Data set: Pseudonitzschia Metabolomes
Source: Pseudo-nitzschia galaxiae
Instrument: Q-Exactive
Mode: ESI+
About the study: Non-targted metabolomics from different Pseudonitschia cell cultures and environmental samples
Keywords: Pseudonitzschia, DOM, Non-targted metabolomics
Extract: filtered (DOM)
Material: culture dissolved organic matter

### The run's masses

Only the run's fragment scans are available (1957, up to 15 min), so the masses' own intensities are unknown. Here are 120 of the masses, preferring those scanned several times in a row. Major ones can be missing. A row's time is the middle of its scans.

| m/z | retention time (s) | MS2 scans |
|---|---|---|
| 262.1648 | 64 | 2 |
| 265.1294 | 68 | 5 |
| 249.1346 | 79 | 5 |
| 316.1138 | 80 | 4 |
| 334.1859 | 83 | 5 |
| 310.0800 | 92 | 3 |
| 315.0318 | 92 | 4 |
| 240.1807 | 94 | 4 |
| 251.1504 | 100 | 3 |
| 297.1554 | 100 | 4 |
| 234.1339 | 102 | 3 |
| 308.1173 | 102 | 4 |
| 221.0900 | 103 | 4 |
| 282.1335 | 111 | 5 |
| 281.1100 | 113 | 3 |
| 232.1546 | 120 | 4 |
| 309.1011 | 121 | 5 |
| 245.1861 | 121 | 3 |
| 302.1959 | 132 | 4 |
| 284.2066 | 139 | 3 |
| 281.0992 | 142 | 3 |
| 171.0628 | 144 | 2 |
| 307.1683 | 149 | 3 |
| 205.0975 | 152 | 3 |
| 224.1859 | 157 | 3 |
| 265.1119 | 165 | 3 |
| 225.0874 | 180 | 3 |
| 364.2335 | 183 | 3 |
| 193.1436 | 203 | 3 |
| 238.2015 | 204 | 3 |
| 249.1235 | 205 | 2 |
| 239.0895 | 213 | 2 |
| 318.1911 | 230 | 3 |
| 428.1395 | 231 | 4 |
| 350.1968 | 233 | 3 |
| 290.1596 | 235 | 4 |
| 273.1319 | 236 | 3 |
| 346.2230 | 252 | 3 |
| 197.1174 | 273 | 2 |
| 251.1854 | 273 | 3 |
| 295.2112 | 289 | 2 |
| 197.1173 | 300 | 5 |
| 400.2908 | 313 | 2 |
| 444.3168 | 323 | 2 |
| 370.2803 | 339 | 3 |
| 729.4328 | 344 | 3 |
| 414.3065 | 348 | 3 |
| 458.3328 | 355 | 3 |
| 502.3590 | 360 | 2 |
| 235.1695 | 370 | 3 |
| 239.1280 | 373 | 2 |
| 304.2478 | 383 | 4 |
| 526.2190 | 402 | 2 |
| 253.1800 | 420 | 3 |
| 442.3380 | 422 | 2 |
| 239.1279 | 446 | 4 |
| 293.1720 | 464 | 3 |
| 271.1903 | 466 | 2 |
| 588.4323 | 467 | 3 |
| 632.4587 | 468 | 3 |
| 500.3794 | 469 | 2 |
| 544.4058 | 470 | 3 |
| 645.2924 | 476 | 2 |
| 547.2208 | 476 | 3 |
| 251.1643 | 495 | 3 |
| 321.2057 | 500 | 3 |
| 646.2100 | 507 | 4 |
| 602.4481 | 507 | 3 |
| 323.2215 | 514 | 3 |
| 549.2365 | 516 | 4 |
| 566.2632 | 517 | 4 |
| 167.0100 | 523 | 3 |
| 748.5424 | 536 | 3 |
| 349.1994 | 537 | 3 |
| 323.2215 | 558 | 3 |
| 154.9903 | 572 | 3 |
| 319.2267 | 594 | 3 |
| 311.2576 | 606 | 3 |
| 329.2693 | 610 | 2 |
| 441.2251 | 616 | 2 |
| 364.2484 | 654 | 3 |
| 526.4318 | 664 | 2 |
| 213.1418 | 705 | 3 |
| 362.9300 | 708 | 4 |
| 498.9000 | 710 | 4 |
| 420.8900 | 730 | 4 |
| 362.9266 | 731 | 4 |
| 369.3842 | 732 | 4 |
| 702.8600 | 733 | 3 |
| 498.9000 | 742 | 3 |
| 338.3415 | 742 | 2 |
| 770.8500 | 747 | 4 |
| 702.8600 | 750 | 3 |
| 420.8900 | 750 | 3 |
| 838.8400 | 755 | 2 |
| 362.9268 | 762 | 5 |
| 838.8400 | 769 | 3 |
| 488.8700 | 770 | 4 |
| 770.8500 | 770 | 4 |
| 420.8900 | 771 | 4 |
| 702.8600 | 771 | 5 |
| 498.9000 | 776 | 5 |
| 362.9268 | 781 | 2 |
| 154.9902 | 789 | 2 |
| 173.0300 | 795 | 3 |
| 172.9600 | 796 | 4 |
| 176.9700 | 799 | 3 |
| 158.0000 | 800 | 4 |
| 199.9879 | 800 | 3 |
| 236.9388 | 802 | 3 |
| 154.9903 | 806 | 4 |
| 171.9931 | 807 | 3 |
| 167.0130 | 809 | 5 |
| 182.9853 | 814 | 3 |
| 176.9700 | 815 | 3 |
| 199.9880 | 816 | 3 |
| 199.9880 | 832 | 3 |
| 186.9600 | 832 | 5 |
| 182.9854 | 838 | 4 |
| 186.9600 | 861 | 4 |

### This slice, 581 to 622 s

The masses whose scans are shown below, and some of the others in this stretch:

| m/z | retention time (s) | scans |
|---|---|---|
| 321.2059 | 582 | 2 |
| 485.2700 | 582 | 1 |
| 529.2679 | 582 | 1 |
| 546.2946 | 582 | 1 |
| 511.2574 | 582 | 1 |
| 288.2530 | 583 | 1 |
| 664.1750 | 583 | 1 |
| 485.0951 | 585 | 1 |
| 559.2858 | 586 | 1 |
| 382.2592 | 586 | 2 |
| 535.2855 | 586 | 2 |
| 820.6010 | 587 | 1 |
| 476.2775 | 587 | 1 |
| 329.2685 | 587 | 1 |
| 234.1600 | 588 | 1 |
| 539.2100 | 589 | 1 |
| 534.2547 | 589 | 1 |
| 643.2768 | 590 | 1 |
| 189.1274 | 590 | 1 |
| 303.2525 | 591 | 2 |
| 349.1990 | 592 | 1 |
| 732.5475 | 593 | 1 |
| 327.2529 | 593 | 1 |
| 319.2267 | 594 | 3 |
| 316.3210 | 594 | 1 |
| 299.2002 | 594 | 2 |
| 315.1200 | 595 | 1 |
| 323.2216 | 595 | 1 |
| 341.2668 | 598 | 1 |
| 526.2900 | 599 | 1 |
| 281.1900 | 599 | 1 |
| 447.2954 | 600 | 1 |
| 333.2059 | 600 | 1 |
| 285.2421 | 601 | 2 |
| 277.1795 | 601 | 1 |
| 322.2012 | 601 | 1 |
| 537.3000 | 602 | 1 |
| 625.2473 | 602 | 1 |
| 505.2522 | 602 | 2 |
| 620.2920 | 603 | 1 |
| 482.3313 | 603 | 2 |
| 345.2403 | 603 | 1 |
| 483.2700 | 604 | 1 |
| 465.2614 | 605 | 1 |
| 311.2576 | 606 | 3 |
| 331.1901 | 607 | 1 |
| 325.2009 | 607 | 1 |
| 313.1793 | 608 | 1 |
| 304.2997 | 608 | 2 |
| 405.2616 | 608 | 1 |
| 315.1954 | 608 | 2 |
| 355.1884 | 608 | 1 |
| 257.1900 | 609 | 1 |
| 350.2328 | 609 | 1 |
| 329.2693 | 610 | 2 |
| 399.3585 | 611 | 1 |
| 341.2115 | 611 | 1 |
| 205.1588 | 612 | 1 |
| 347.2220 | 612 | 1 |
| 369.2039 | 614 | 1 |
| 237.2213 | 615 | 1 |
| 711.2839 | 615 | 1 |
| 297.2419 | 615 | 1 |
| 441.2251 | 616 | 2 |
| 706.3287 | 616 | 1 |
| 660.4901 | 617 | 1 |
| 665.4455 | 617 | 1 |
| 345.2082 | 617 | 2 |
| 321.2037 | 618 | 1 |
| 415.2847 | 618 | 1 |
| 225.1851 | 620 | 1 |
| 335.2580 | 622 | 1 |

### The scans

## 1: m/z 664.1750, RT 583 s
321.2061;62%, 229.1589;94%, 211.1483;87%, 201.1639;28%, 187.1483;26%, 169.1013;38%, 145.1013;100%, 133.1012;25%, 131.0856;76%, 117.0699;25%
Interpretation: By mass alone: 169.1013 C13H13+, 145.1013 C11H13+, 133.1012 C10H13+, 131.0856 C10H11+, 117.0699 C9H9+. Tentative formulas, best first: C26H34NO19+, score 0.34. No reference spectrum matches.

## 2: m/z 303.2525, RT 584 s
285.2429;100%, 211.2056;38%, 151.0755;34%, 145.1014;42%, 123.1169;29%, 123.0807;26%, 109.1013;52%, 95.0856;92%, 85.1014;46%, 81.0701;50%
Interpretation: Neutral losses: H2O to 285.2429. A weak lead: MG 14:0, C17H34O4, [M+H]+. Estimated probability 0.61.

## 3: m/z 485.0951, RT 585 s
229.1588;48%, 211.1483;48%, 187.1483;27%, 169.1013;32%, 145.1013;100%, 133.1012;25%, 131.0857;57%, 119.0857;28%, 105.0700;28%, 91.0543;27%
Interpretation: By mass alone: 169.1013 C13H13+, 145.1013 C11H13+, 131.0857 C10H11+, 119.0857 C9H11+, 105.0700 C8H9+. Tentative formulas, best first: C17H25O14S+, score 0.28. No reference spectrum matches.

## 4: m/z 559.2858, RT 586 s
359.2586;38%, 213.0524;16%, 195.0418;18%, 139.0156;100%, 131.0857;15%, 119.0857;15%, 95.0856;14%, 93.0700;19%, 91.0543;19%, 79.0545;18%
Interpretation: Best ion formula, uncertain: C28H48O7PS+. Estimated probability 0.85.

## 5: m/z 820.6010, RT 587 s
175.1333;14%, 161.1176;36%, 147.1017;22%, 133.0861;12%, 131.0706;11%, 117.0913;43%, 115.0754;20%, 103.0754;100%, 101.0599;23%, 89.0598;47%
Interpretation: Best ion formula, uncertain: C40H86NO15+. Estimated probability 0.53.
Candidates for C40H82O15 [M+NH4]+, with the chance of each:
CC(CO)OCC(C)OCC(C)OCC(C)OCC(C)OCC(C)OCC(C)OCC(C)OCC(C)OCC(C)OCC(C)OCC(C)OCCOCCO (in silico), p=10%
none of these, p=90%

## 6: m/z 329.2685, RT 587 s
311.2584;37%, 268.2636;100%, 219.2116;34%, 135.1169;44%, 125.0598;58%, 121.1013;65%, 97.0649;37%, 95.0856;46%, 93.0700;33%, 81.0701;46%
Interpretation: Neutral losses: H2O to 311.2584. Composition C19H37O4+; not identified further. Estimated probability 1.00. Class: Glycerolipids.

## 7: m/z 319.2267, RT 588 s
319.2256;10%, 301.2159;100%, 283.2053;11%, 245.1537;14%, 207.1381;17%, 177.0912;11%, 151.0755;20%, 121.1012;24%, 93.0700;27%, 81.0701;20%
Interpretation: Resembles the [M+H-H2O]+ spectrum of Androsterone (CC12CCC3C(CCC4CC(O)CCC43C)C1CCC2=O, m/z 273.2213); the precursor differs by +CH2O2. That gives C20H31O3+. The scaffold is a hypothesis.

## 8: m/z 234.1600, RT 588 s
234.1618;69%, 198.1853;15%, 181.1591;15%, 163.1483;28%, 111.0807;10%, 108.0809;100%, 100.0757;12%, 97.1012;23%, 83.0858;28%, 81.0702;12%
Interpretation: By mass alone: 163.1483 C12H19+, 108.0809 C7H10N+, 100.0757 C5H10NO+, 97.1012 C7H13+, 83.0858 C6H11+. Tentative formulas, best first: C13H20N3O+, score 0.34. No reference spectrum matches.

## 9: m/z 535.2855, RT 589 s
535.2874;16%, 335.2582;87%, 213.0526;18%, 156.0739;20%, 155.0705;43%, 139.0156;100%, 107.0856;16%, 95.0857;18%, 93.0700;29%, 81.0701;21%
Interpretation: By mass alone: 155.0705 C8H11O3+, 107.0856 C8H11+, 95.0857 C7H11+, 93.0700 C7H9+, 81.0701 C6H9+. Tentative formulas, best first: C26H48O7PS+, score 0.65. The first would be C26H47O7PS as [M+H]+. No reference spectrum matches.

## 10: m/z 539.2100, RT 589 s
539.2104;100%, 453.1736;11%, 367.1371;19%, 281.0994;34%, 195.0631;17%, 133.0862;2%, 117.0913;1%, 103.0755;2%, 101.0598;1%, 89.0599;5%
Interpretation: Composition C24H36NaO12+; not identified further. Estimated probability 1.00.

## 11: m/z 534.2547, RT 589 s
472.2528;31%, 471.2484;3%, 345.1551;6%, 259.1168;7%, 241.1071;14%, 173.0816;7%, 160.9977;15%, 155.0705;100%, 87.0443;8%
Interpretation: Composition C24H40NO12+; not identified further. This scan alone may not settle the call. Estimated probability 0.98.

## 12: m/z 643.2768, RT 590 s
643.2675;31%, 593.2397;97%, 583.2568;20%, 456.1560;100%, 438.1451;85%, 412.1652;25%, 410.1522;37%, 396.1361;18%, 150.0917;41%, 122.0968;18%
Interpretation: Ion C35H39N4O8+, likely [M+H]+ of C35H38N4O8; structure open. Estimated probability 0.99. Class: Tetrapyrroles and derivatives.
Candidates for C35H38N4O8 [M+H]+, with the chance of each:
C=CC1=C(C)C(=CC2=NC(=C3c4[nH]c(Cc5[nH]c(C=O)c(C)c5CC)c(C)c4C(=O)C3C(=O)OC)C(CCC(=O)O)C2CO)NC1=O (in silico), p=5%
CCc1c(Cc2[nH]c3c(c2C)C(=O)C(C(=O)OC)C3=C2N=C(C=C3NC(=O)C(C4CO4)=C3C)C(C)C2CCC(=O)O)[nH]c(C=O)c1C (in silico), p=4%
C=CC1=C(C)C(=CC2=NC(=C3c4[nH]c(Cc5[nH]c(C=O)c(C)c5CCO)c(C)c4C(=O)C3C(=O)OC)C(CCC(=O)O)C2C)NC1=O (in silico), p=3%
none of these, p=88%

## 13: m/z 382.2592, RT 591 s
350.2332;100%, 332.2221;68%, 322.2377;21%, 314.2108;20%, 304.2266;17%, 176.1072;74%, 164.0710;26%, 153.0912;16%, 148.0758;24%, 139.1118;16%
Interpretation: Composition C21H36NO5+; not identified further. Estimated probability 0.99.

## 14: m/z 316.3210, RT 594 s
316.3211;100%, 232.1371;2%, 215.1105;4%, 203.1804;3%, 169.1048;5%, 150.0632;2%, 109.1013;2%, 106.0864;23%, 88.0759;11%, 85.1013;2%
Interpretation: Composition C19H42NO2+; not identified further. Estimated probability 1.00.

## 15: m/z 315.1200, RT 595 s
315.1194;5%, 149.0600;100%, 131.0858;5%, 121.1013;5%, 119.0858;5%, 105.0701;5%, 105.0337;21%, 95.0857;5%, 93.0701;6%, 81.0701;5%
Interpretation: By mass alone: 95.0857 C7H11+, 93.0701 C7H9+, 81.0701 C6H9+. Tentative formulas, best first: C14H23N2O2S2+, score 0.10. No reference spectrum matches.

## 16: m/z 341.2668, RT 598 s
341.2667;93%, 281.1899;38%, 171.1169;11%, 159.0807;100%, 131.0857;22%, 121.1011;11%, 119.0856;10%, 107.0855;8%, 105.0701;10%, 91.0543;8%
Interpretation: By mass alone: 131.0857 C10H11+, 121.1011 C9H13+, 119.0856 C9H11+, 107.0855 C8H11+, 105.0701 C8H9+. Formula: undetermined. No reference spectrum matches.

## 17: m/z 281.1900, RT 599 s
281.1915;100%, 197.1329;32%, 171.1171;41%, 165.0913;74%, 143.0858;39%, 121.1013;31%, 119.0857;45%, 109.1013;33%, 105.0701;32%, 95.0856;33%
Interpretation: Composition C20H25O+; not identified further. Estimated probability 0.97.

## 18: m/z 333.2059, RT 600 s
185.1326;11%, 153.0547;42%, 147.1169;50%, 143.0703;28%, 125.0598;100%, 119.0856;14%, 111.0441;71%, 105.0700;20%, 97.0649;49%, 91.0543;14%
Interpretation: Ion C20H29O4+, likely [M+H]+ of C20H28O4; structure open. Estimated probability 0.77.

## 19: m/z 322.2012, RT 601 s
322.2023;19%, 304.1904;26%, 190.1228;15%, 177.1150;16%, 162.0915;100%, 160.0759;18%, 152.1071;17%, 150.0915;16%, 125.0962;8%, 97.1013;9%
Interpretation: Composition C18H28NO4+; not identified further. Estimated probability 0.99.

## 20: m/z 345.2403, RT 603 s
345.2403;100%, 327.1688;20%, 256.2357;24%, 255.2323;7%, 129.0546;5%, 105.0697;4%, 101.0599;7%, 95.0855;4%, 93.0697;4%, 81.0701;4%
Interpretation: By mass alone: 129.0546 C6H9O3+, 101.0599 C5H9O2+, 95.0855 C7H11+, 93.0697 C7H9+, 81.0701 C6H9+. Formula: undetermined. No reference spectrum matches.

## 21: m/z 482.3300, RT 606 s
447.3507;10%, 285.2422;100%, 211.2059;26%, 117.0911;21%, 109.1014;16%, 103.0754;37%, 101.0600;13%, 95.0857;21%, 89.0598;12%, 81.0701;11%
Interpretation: By mass alone: 117.0911 C6H13O2+, 109.1014 C8H13+, 103.0754 C5H11O2+, 101.0600 C5H9O2+, 95.0857 C7H11+. Tentative formulas, best first: C27H48NO4S+, score 0.87. The first would be C27H47NO4S as [M+H]+. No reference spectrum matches.

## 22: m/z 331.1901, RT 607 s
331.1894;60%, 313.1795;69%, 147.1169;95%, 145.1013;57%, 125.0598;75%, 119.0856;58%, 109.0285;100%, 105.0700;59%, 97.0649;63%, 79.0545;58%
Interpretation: Composition C20H27O4+; not identified further. Estimated probability 1.00.

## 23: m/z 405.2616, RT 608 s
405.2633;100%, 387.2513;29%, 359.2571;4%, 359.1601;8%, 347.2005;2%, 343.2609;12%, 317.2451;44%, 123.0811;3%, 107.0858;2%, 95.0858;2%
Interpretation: Ion C22H38NaO5+, likely [M+Na]+ of C22H38O5; structure open. Estimated probability 0.94.

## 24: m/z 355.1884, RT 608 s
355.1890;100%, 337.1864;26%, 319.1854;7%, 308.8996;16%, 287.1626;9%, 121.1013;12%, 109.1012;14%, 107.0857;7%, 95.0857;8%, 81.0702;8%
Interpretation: Best ion formula, uncertain: C20H28NaO4+. Estimated probability 0.60.

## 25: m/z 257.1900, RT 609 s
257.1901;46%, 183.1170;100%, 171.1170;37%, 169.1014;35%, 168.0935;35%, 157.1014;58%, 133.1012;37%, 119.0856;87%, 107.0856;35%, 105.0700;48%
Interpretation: Composition C18H25O+; not identified further. Estimated probability 1.00.

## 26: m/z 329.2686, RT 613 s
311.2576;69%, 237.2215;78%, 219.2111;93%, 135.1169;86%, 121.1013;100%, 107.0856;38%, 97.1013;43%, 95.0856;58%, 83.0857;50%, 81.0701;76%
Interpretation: Composition C19H37O4+; not identified further. Estimated probability 1.00. Class: Glycerolipids.

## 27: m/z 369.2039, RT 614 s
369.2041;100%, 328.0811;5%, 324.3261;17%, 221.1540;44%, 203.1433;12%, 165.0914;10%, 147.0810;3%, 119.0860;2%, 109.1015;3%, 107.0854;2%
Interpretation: Ion C21H30NaO4+, likely [M+Na]+ of C21H30O4; structure open. Estimated probability 0.94.

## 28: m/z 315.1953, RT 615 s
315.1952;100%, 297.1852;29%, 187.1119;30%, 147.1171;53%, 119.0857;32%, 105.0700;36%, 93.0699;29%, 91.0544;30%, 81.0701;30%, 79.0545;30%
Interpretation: Composition C20H27O3+; not identified further. Estimated probability 1.00.

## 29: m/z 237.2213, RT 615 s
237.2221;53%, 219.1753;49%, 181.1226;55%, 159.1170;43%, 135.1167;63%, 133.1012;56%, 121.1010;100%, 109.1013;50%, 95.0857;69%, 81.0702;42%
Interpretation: Composition C16H29O+; not identified further. Possibly formed in the source. Estimated probability 1.00.

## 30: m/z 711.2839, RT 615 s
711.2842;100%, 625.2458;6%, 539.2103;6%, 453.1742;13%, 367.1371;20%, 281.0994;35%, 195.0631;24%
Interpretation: Composition C32H48NaO16+; not identified further. Estimated probability 0.99.

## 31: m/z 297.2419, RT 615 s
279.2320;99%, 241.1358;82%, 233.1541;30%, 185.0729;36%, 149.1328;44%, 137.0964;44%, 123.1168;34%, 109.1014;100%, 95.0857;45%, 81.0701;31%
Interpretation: Composition C18H33O3+; not identified further. Estimated probability 1.00.

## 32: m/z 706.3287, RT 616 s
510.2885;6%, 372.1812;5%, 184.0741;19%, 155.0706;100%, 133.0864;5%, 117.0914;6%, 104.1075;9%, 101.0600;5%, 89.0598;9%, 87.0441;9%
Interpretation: Ion C32H52NO16+, likely [M+NH4]+ of C32H48O16; structure open. Another ion of the same compound would help confirm this. Estimated probability 0.71.

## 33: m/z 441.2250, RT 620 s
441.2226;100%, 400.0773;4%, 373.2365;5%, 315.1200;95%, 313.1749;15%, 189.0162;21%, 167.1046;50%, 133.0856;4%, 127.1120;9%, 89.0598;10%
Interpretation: By mass alone: 127.1120 C8H15O+, 89.0598 C4H9O2+. Formula: undetermined. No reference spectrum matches.

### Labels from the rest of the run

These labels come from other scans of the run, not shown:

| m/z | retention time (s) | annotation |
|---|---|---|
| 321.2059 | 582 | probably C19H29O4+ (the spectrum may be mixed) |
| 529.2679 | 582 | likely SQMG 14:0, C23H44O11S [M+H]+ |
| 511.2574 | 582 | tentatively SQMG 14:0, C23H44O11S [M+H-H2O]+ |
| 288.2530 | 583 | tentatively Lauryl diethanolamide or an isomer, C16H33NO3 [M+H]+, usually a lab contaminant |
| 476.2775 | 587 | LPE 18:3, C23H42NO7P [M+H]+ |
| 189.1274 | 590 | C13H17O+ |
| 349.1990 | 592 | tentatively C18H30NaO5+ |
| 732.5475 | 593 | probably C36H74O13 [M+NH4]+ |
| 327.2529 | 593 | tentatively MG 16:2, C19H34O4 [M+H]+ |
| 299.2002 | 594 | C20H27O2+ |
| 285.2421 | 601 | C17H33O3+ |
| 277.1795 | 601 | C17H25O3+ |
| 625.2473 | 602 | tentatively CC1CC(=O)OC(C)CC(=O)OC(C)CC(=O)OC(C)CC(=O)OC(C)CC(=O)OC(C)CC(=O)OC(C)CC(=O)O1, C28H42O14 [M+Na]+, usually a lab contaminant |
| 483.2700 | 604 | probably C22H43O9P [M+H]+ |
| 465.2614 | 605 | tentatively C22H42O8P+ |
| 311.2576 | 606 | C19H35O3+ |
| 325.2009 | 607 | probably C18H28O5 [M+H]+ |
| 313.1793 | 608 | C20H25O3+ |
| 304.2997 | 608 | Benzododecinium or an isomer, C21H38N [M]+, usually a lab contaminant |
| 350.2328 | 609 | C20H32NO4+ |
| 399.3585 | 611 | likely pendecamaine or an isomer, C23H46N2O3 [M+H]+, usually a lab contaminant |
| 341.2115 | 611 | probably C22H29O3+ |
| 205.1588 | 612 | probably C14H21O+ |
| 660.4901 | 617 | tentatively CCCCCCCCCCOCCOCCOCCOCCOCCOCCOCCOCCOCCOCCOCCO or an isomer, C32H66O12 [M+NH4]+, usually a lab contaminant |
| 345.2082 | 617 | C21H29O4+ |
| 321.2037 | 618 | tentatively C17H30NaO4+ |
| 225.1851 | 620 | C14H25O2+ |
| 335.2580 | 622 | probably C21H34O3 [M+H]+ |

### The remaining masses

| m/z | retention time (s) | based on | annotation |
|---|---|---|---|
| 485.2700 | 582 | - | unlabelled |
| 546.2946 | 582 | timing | probably [M+NH4]+ of the molecule that gives 529.2679 (likely SQMG 14:0) |
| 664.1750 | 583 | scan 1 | unlabelled |
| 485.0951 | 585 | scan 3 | unlabelled |
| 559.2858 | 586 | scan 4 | tentatively C28H48O7PS+ |
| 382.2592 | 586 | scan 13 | C21H36NO5+ |
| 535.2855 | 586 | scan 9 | unlabelled |
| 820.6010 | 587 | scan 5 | tentatively C40H86NO15+ |
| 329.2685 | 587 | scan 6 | C19H37O4+ |
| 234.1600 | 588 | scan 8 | unlabelled |
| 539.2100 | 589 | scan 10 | C24H36NaO12+ |
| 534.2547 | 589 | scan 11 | probably C24H40NO12+ |
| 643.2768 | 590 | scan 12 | probably C35H38N4O8 [M+H]+ |
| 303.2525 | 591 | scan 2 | tentatively MG 14:0, C17H34O4 [M+H]+ |
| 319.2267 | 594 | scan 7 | C20H31O3+ |
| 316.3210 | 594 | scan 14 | C19H42NO2+ |
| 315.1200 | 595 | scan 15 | unlabelled |
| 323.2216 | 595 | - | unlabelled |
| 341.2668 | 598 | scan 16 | unlabelled |
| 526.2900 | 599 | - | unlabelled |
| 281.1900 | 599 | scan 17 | C20H25O+ |
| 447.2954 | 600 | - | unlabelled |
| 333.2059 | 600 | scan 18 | probably C20H28O4 [M+H]+ |
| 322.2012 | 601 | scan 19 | C18H28NO4+ |
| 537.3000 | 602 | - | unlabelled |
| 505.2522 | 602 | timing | probably [M+Na]+ of the molecule that gives 483.2700 (C22H43O9P) |
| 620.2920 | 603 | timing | probably [M+NH4]+ of the molecule that gives 625.2473 (C28H42O14), usually a lab contaminant |
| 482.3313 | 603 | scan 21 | unlabelled |
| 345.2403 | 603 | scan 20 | unlabelled |
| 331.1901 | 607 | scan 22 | C20H27O4+ |
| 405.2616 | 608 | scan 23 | probably C22H38O5 [M+Na]+ |
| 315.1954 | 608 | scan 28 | C20H27O3+ |
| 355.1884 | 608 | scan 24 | tentatively C20H28NaO4+ |
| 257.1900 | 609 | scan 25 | C18H25O+ |
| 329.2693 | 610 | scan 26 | C19H37O4+ |
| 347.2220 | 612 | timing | probably [M+H]+ of the molecule that gives 369.2039 (C21H30O4) |
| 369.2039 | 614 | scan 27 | probably C21H30O4 [M+Na]+ |
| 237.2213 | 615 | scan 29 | C16H29O+ |
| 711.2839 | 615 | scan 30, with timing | probably [M+Na]+ of the molecule that gives 706.3287 (C32H48O16) |
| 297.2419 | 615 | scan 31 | C18H33O3+ |
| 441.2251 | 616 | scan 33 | unlabelled |
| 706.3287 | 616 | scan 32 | probably C32H48O16 [M+NH4]+ |
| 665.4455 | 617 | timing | probably [M+Na]+ of the molecule that gives 660.4901 (tentatively CCCCCCCCCCOCCOCCOCCOCCOCCOCCOCCOCCOCCOCCOCCO or an isomer), usually a lab contaminant |
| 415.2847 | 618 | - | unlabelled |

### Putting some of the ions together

- At 582 s, 2 masses probably come from one molecule, likely SQMG 14:0 (C23H44O11S): 529.2679 [M+H]+ and 546.2946 [M+NH4]+.
- At 602 s, 2 masses probably come from one molecule, tentatively CC1CC(=O)OC(C)CC(=O)OC(C)CC(=O)OC(C)CC(=O)OC(C)CC(=O)OC(C)CC(=O)OC(C)CC(=O)O1 (C28H42O14), usually a lab contaminant: 625.2473 [M+Na]+ and 620.2920 [M+NH4]+.
- At 604 s, 2 masses probably come from one molecule, C22H43O9P: 483.2700 [M+H]+ and 505.2522 [M+Na]+.
- At 614 s, 2 masses probably come from one molecule, C21H30O4: 369.2039 [M+Na]+ and 347.2220 [M+H]+.
- At 616 s, 2 masses probably come from one molecule, C32H48O16: 706.3287 [M+NH4]+ and 711.2839 [M+Na]+.
- At 617 s, 2 masses probably come from one molecule, tentatively CCCCCCCCCCOCCOCCOCCOCCOCCOCCOCCOCCOCCOCCOCCO or an isomer (C32H66O12), usually a lab contaminant: 660.4901 [M+NH4]+ and 665.4455 [M+Na]+.